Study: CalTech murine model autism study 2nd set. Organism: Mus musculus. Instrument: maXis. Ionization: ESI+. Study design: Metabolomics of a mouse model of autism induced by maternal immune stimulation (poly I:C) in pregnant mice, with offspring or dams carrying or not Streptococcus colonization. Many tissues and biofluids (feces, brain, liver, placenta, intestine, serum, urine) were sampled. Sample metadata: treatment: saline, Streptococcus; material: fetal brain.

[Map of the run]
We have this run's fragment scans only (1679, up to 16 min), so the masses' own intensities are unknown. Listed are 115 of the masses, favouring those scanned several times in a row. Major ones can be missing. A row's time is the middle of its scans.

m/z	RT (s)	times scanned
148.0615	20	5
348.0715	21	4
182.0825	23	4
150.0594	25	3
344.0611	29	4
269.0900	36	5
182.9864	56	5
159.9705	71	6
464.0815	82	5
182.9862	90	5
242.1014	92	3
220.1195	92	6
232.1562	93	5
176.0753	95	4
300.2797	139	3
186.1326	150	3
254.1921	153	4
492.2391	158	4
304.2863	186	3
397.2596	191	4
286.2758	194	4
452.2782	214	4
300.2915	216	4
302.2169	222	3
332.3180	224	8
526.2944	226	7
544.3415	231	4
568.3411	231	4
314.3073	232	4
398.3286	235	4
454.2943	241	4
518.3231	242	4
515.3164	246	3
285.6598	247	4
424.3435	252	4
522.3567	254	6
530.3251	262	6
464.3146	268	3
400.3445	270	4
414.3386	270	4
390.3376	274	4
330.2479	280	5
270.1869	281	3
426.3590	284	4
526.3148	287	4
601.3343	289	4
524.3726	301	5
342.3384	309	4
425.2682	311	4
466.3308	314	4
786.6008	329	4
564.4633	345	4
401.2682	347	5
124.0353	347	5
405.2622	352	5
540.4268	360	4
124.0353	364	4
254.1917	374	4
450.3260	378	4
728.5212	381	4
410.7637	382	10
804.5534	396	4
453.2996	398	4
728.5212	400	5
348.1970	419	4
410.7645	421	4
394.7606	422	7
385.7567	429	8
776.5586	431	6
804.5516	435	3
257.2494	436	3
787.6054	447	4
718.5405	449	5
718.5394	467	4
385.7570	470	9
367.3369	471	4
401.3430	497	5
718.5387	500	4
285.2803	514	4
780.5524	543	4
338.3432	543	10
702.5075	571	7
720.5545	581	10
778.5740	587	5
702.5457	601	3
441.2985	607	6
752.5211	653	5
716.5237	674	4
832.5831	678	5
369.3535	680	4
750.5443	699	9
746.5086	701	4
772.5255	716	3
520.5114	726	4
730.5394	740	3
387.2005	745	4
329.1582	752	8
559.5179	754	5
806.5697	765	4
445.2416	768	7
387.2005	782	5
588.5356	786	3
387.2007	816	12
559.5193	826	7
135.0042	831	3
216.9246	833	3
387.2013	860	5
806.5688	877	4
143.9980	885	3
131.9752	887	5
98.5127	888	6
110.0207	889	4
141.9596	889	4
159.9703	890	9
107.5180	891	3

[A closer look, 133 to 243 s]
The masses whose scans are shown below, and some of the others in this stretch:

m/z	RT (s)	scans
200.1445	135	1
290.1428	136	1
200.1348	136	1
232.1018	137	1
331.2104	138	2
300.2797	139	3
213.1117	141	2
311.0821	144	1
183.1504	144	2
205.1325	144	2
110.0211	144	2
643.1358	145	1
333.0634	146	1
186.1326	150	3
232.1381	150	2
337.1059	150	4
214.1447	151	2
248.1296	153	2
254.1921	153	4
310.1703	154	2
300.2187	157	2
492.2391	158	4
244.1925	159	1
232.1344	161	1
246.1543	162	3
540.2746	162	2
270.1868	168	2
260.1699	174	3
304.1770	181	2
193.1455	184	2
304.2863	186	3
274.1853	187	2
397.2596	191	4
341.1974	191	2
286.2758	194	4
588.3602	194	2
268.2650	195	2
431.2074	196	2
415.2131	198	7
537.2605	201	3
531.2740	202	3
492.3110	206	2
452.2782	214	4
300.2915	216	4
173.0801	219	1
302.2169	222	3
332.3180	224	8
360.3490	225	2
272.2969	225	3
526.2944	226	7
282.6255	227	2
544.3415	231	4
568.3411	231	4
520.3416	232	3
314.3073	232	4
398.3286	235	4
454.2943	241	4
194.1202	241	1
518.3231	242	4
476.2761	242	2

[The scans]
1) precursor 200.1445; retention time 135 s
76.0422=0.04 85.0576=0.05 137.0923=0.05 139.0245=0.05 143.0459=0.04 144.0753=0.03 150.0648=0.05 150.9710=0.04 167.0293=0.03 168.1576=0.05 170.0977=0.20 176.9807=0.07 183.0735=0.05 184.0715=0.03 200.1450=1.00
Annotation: The ion is C14H18N+. A better scan would help confirm this.

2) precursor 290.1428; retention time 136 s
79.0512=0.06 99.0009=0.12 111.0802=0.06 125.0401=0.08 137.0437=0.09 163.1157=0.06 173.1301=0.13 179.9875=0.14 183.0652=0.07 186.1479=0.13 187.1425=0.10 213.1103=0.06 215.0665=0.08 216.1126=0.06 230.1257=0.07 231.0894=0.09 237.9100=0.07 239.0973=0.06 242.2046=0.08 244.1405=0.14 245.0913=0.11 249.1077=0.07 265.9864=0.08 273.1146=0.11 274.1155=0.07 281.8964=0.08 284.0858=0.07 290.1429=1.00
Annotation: Best ion formula, uncertain: C13H24NO4S+. A better scan would help confirm this.

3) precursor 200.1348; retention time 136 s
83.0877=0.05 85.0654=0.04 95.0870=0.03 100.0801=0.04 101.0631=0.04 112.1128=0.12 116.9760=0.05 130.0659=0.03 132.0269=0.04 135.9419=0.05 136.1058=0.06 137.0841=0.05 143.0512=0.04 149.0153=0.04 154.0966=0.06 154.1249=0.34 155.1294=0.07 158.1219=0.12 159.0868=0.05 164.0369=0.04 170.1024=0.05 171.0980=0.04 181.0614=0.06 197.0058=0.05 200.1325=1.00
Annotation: Unassigned.

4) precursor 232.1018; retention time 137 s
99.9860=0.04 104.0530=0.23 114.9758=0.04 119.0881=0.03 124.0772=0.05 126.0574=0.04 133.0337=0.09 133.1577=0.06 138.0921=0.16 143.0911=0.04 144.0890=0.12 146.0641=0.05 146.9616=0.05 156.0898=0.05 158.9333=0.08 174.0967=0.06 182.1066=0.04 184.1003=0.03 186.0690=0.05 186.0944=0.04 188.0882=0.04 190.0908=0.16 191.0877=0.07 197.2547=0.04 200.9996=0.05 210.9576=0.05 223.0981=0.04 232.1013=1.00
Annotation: Best ion formula, uncertain: C10H18NO3S+. Estimated probability 0.76. Likely class: Carboxylic acids and derivatives. A better scan would help confirm this.
Structure candidates for C10H17NO3S [M+H]+, most likely first: CSCCC(NC(C)=CC(C)=O)C(=O)O (in silico) 0.13 | something else 0.87
Peaks: 232.1013 C10H18NO3S+ precursor | 190.0908 C8H16NO2S+ (loss of C2H2O) | 186.0944 C9H16NOS+ (loss of CH2O2) | 174.0967 C8H16NOS+ (loss of C2H2O2) | 146.0641 C6H12NOS+ (loss of C4H6O2) | 143.0911 C8H15S+ (loss of C2H3NO3) | 138.0921 C8H12NO+ (loss of C2H6O2S) | 133.0337 C5H9O2S+ (loss of C5H9NO) | 124.0772 C7H10NO+ (loss of C3H8O2S) | 119.0881 C6H15S+ (loss of C4H3NO3) | 104.0530 C4H10NS+ (loss of C6H8O3) | 99.9860 C3H2NOS+ (loss of C7H16O2)

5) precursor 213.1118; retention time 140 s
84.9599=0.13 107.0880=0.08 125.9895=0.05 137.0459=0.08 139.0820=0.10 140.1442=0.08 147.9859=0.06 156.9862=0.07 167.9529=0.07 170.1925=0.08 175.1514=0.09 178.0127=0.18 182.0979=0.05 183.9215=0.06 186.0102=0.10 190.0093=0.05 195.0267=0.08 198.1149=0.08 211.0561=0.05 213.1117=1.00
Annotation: Best ion formula, uncertain: C11H17O4+. A better scan would help confirm this.

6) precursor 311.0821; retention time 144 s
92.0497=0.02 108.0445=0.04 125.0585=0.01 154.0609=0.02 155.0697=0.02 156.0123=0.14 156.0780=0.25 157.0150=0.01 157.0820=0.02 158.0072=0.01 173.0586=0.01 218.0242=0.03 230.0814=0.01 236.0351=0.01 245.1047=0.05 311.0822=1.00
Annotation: Neutral formula C12H14N4O4S ([M+H]+); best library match Sulfadimethoxine, SMILES c1(OC)nc(NS(=O)(=O)c2ccc(N)cc2)cc(OC)n1. Alternative with the same formula: Sulfadoxine (COc1ncnc(NS(=O)(=O)c2ccc(N)cc2)c1OC). (Benzenoids / Benzene and substituted derivatives).
Peaks: 311.0822 C12H15N4O4S+ precursor | 245.1047 C12H13N4O2+ (loss of H2O2S) | 218.0242 C6H8N3O4S+ (loss of C6H7N) | 156.0780 C6H10N3O2+ (loss of C6H5NO2S) | 156.0123 C6H6NO2S+ (loss of C6H9N3O2) | 155.0697 C8H11O3+ (loss of C4H4N4OS) | 154.0609 C6H8N3O2+ (loss of C6H7NO2S) | 108.0445 C6H6NO+ | 92.0497 C6H6N+

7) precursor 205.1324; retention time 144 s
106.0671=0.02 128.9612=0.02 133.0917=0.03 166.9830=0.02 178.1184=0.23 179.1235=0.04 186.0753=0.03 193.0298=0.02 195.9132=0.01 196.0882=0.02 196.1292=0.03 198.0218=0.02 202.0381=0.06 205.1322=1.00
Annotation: The ion is C10H18N2NaO+. Another ion of the same compound would help confirm this.

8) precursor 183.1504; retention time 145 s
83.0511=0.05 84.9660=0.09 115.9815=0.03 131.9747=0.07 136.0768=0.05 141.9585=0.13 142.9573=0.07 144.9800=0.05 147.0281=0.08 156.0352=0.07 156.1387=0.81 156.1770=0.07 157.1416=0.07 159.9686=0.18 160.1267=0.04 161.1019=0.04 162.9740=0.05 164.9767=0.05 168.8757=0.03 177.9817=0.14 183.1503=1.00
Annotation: C10H19N2O+; most likely C10H18N2O as [M+H]+. No structure assigned. A better scan would help confirm this. Estimated probability 0.86.
Peaks: 183.1503 C10H19N2O+ precursor | 156.1387 C9H18NO+ (loss of HCN) | 83.0511 C5H7O+ (loss of C5H12N2)

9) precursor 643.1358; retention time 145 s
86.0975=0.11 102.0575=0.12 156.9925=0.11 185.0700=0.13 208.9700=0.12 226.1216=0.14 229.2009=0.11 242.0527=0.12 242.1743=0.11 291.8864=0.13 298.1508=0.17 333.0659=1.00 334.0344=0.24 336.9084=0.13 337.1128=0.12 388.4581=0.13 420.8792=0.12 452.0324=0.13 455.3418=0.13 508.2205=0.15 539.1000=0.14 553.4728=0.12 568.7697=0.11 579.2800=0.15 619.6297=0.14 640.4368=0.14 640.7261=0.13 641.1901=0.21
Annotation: Comes out with scan 6, and the two masses fit one molecule, C12H14N4O4S, as [M+H]+ there and [2M+Na]+ here. [2M+Na]+ of C12H14N4O4S, probably Sulfadimethoxine, COc1cc(NS(=O)(=O)c2ccc(N)cc2)nc(OC)n1. Estimated probability 0.74. Likely class: Benzene and substituted derivatives. Another ion of the same compound would help confirm this.
Peaks: 86.0975 C5H12N+

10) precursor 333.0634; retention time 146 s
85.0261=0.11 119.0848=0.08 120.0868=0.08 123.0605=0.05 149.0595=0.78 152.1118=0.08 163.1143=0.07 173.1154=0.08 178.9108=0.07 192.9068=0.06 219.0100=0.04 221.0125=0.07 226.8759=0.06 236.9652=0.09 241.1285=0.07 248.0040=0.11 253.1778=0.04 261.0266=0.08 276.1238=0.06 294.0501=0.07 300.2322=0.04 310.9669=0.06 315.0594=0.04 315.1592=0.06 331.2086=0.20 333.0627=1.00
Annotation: Elutes with scan 6, and the two masses fit one molecule, C12H14N4O4S, as [M+H]+ there and [M+Na]+ here. Tentatively Sulfadimethoxine, COc1cc(NS(=O)(=O)c2ccc(N)cc2)nc(OC)n1 (C12H14N4O4S, [M+Na]+). Another ion of the same compound would help confirm this. Estimated probability 0.51.
Peaks: 333.0627 C12H14N4NaO4S+ precursor | 294.0501 C10H13N3NaO4S+ (loss of C2HN) | 248.0040 C11H6NO4S+ | 85.0261 C2H6NaO2+

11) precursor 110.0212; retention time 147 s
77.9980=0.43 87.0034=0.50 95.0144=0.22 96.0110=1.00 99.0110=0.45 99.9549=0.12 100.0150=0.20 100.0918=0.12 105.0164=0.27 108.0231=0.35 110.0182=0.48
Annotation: Likely inorganic or metal-containing ion. A better scan would help confirm this. Estimated probability 0.90.

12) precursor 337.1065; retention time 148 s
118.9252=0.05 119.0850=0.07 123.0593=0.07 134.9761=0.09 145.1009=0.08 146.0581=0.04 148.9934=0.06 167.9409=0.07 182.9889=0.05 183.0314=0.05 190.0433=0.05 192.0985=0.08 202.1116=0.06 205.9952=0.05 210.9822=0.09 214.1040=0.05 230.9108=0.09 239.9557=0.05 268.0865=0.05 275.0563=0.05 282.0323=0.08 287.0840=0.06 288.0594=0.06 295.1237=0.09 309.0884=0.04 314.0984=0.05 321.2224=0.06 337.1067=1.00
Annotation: Best ion formula, uncertain: C18H18NaO5+. Another ion of the same compound would help confirm this.

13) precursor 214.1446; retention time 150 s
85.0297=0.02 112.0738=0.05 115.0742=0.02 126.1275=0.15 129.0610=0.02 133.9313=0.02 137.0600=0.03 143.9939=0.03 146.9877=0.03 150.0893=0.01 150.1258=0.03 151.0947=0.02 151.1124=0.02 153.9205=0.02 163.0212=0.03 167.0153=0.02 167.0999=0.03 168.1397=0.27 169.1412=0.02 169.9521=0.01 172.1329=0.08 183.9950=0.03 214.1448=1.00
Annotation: C11H20NO3+; most likely C11H19NO3 as [M+H]+. No structure assigned. Estimated probability 0.85. Likely class: Carboxylic acids and derivatives.
Peaks: 214.1448 C11H20NO3+ precursor | 172.1329 C9H18NO2+ (loss of C2H2O) | 168.1397 C10H18NO+ (loss of CH2O2) | 151.1124 C10H15O+ (loss of CH5NO2) | 137.0600 C8H9O2+ | 126.1275 C8H16N+ (loss of C3H4O3) | 115.0742 C6H11O2+ (loss of C5H9NO) | 85.0297 C4H5O2+ (loss of C7H15NO)

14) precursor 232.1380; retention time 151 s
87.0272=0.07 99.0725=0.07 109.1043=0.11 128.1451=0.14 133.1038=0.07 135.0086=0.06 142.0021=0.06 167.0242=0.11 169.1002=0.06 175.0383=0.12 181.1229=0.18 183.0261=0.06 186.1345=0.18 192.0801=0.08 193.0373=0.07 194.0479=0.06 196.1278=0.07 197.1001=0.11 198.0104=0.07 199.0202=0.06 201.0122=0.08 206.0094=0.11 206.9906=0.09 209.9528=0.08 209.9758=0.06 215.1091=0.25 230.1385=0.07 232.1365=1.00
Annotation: Neutral losses: H2O + NH3 to 197.1001. By mass alone: 128.1451 C8H18N+.

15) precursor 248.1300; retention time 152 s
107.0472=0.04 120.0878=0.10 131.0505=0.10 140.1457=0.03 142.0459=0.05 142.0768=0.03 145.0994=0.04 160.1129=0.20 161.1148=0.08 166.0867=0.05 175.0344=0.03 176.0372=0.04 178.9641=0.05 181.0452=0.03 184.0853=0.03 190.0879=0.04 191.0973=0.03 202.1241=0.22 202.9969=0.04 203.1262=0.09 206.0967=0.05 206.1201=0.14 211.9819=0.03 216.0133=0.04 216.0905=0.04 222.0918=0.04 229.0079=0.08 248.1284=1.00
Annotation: Best ion formula, uncertain: C14H18NO3+.

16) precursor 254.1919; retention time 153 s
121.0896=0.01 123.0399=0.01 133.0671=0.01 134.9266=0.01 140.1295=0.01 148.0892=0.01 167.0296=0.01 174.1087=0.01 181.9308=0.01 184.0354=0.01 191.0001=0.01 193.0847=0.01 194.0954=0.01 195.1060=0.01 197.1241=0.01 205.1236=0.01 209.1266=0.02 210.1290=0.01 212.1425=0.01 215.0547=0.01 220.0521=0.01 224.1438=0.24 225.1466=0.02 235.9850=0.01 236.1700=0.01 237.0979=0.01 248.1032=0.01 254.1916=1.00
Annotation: Best ion formula, uncertain: C18H24N+. A better scan would help confirm this. Estimated probability 0.79.
Peaks: 254.1916 C18H24N+ precursor | 224.1438 C16H18N+ (loss of C2H6) | 210.1290 C15H16N+ (loss of C3H8)

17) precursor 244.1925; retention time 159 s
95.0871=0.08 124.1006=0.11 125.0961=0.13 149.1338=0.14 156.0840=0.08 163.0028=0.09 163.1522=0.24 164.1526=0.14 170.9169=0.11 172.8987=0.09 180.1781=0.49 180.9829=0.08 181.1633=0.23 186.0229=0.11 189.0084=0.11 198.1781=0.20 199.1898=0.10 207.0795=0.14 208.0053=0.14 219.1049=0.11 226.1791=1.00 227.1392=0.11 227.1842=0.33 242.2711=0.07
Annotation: [M+H]+ of C13H25NO3; a weak lead is N-Undecanoylglycine, CCCCCCCCCCC(=O)NCC(=O)O or something close to it. Much of the strong signal is not assigned to this ion.

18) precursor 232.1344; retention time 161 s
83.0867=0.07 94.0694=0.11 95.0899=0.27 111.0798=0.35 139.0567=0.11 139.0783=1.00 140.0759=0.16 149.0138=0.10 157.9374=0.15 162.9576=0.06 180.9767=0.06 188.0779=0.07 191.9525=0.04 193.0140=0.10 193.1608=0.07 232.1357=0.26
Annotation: Best ion formula, uncertain: C14H18NO2+. A better scan would help confirm this. Much of the strong signal is not assigned to this ion.

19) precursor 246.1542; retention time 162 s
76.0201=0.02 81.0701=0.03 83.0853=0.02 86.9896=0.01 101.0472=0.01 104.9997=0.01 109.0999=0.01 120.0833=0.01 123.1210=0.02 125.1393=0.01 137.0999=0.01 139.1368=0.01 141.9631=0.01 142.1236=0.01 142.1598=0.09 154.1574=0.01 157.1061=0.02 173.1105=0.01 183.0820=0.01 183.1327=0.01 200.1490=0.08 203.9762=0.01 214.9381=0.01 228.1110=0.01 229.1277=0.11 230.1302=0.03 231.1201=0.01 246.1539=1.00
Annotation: Tentatively 2-octyl-1,3-thiazolidine-4-carboxylic acid, CCCCCCCCC1NC(C(=O)O)CS1 (C12H23NO2S, [M+H]+). Estimated probability 0.51. Likely class: Carboxylic acids and derivatives.
Structure candidates for C12H23NO2S [M+H]+, most likely first: 2-octyl-1,3-thiazolidine-4-carboxylic acid, CCCCCCCCC1NC(C(=O)O)CS1 0.51 | something else 0.49
Peaks: 246.1539 C12H24NO2S+ precursor | 229.1277 C12H21O2S+ (loss of NH3) | 200.1490 C11H22NS+ (loss of CH2O2) | 157.1061 C9H17S+ (loss of C3H7NO2) | 142.1598 C9H20N+ (loss of C3H4O2S) | 142.1236 C8H16NO+ (loss of C4H8OS) | 120.0833 C5H14NS+ (loss of C7H10O2) | 109.0999 C8H13+ (loss of C4H11NO2S) | 104.9997 C3H5O2S+ (loss of C9H19N) | 86.9896 C3H3OS+ (loss of C9H21NO) | 83.0853 C6H11+ (loss of C6H13NO2S) | 81.0701 C6H9+ (loss of C6H15NO2S)

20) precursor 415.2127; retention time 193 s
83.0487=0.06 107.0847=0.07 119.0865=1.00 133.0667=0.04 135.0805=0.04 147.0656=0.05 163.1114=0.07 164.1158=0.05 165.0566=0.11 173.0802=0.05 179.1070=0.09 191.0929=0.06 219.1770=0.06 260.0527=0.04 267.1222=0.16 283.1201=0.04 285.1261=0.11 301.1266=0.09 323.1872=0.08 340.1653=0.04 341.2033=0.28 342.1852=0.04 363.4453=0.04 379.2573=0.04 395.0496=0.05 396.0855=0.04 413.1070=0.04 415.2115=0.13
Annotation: Best ion formula, uncertain: C24H31O6+. Estimated probability 0.86.
Peaks: 415.2115 C24H31O6+ precursor | 323.1872 C18H27O5+ (loss of C6H4O) | 301.1266 C21H17O2+ | 285.1261 C21H17O+ | 283.1201 C14H19O6+ (loss of C10H12) | 267.1222 C14H19O5+ (loss of C10H12O) | 219.1770 C15H23O+ (loss of C9H8O5) | 191.0929 C8H15O5+ | 179.1070 C11H15O2+ | 173.0802 C8H13O4+ | 165.0566 C9H9O3+ | 163.1114 C11H15O+ | 147.0656 C6H11O4+ | 119.0865 C9H11+ | 107.0847 C8H11+ | 83.0487 C5H7O+

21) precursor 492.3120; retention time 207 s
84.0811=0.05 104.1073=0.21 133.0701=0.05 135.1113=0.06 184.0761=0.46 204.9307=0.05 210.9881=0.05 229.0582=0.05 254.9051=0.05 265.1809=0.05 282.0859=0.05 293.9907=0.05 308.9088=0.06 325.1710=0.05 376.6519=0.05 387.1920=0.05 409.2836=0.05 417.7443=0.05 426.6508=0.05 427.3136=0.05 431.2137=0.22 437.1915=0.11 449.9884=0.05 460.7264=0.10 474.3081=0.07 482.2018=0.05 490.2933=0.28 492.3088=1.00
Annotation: Level 3: LPC 16:2 | C24H46NO7P | [M+H]+. The chain is known only by its carbons and double bonds.
Peaks: 492.3088 C24H47NO7P+ precursor | 265.1809 C16H25O3+ | 184.0761 C12H10NO+ | 104.1073 C5H14NO+ | 84.0811 C5H10N+

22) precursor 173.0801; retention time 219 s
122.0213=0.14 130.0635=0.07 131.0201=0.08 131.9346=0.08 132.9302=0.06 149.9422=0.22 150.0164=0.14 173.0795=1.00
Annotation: Best ion formula, uncertain: C8H13O4+. This spectrum alone may not be enough to confirm it.

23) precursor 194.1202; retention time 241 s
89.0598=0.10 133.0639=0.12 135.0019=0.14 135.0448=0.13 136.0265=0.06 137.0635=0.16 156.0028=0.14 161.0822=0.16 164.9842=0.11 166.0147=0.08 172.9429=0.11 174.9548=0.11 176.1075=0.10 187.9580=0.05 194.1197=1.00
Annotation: Best ion formula, uncertain: C11H16NO2+. A better scan would help confirm this.

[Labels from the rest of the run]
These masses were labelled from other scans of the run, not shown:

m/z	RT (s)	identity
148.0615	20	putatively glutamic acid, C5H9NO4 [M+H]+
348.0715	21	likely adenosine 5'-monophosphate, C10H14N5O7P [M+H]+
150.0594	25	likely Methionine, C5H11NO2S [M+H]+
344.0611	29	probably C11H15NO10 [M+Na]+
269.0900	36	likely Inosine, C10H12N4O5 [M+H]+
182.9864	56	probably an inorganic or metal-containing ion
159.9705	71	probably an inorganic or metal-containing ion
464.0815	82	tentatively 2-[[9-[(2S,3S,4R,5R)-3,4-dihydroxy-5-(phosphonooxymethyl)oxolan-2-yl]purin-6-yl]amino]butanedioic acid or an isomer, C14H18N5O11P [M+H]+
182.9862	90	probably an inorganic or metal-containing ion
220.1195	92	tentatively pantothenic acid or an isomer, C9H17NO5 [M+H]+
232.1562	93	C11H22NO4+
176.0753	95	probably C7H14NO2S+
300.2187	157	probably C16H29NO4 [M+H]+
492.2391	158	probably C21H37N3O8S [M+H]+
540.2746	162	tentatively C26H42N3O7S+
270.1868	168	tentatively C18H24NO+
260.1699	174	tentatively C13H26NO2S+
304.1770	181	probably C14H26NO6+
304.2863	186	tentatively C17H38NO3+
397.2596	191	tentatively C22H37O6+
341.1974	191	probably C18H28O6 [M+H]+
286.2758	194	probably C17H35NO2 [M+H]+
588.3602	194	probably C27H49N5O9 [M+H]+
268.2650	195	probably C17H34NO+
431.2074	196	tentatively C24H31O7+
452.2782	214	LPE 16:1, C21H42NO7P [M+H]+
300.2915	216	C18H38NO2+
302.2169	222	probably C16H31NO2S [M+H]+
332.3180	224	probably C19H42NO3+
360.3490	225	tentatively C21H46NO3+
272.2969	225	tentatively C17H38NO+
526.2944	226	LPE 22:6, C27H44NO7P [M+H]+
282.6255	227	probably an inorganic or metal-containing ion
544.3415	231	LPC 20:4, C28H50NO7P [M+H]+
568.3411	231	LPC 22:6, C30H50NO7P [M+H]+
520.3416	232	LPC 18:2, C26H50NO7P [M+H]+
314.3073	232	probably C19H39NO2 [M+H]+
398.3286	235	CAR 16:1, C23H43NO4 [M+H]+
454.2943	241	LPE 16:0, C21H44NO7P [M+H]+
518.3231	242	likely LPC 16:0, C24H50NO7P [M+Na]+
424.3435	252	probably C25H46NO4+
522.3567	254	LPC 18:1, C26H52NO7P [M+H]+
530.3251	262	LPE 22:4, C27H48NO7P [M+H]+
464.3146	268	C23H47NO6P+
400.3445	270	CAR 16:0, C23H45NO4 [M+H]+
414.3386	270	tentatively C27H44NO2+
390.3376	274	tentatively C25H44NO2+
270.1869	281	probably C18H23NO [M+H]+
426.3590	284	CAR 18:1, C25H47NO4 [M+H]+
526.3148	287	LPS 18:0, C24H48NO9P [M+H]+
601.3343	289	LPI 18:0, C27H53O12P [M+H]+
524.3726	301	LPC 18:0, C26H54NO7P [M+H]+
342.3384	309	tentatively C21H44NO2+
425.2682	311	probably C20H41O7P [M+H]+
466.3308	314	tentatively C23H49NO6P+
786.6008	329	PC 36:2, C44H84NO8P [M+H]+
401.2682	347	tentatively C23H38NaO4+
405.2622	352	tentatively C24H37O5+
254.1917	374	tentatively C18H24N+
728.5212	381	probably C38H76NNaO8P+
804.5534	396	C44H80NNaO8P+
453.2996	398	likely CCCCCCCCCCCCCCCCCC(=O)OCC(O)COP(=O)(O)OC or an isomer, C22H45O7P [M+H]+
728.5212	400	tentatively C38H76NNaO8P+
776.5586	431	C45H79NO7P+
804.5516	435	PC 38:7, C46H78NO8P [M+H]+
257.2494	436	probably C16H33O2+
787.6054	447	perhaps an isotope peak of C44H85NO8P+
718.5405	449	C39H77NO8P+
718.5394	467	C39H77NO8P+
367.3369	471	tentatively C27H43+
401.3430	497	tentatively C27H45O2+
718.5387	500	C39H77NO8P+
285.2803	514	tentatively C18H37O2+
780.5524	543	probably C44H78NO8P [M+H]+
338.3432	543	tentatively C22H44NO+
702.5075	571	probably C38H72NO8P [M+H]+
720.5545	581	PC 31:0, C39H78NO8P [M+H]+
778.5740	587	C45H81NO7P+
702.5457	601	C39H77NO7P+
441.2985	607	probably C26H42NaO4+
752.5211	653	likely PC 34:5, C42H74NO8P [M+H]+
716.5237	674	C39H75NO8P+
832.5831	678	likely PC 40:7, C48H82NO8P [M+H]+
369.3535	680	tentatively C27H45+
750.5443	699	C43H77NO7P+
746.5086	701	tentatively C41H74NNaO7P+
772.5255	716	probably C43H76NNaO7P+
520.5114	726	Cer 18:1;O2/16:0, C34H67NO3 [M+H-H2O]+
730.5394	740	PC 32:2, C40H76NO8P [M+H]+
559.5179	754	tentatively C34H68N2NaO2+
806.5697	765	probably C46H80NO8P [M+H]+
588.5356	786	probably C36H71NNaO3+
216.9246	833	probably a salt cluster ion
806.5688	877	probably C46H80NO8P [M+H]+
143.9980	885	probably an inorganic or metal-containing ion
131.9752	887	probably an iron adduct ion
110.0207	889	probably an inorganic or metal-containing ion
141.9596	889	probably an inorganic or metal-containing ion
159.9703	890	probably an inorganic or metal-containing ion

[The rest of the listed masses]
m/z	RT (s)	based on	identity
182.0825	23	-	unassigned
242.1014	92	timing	probably [M+Na]+ of the molecule that gives 220.1195 (tentatively pantothenic acid or an isomer)
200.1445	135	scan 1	probably C14H18N+
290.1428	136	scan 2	tentatively C13H24NO4S+
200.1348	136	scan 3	unassigned
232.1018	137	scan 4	tentatively C10H18NO3S+
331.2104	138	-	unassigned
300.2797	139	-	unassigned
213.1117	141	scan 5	tentatively C11H17O4+
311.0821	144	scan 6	putatively Sulfadimethoxine or an isomer, C12H14N4O4S [M+H]+, often an added standard
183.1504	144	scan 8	probably C10H18N2O [M+H]+
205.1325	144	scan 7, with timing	probably [M+Na]+ of the molecule that gives 183.1504 (C10H18N2O)
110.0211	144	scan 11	probably an inorganic or metal-containing ion
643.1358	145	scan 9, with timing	probably [2M+Na]+ of the molecule that gives 311.0821 (putatively Sulfadimethoxine or an isomer), often an added standard
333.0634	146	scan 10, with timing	probably [M+Na]+ of the molecule that gives 311.0821 (putatively Sulfadimethoxine or an isomer), often an added standard
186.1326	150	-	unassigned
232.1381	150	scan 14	unassigned
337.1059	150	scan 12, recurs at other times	tentatively C18H18NaO5+ (perhaps background, or a peak's tail)
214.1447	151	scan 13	probably C11H19NO3 [M+H]+
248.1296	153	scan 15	tentatively C14H18NO3+
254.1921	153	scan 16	tentatively C18H24N+
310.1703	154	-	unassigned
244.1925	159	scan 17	tentatively N-Undecanoylglycine or an isomer, C13H25NO3 [M+H]+ (the spectrum may be mixed)
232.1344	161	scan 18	tentatively C14H18NO2+ (the spectrum may be mixed)
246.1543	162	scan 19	tentatively 2-octyl-1,3-thiazolidine-4-carboxylic acid, C12H23NO2S [M+H]+
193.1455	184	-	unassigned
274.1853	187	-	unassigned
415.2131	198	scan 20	tentatively C24H31O6+
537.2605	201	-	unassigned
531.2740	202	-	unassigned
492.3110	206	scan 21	LPC 16:2, C24H46NO7P [M+H]+
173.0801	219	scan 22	tentatively C8H13O4+
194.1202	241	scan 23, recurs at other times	tentatively C11H16NO2+ (perhaps background, or a peak's tail)
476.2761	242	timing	probably [M+Na]+ of the molecule that gives 454.2943 (LPE 16:0)
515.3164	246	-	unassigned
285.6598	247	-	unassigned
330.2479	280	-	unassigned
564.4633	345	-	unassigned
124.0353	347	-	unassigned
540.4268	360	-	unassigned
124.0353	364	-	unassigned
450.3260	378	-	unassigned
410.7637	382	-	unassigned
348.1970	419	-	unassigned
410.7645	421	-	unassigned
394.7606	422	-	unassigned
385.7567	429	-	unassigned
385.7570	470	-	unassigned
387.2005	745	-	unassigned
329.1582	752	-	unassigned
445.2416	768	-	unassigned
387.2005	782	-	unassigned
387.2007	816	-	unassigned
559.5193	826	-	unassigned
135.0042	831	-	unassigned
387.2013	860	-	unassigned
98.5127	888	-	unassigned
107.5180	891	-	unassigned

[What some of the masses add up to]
- At 92 s, 2 masses probably come from one molecule, tentatively pantothenic acid or an isomer (C9H17NO5): 220.1195 [M+H]+ and 242.1014 [M+Na]+.
- At 144 s, 3 masses probably come from one molecule, putatively Sulfadimethoxine or an isomer (C12H14N4O4S), often an added standard: 311.0821 [M+H]+, 333.0634 [M+Na]+ and 643.1358 [2M+Na]+.
- At 144 s, 2 masses probably come from one molecule, C10H18N2O: 183.1504 [M+H]+ and 205.1325 [M+Na]+.
- At 241 s, 2 masses probably come from one molecule, LPE 16:0 (C21H44NO7P): 454.2943 [M+H]+ and 476.2761 [M+Na]+.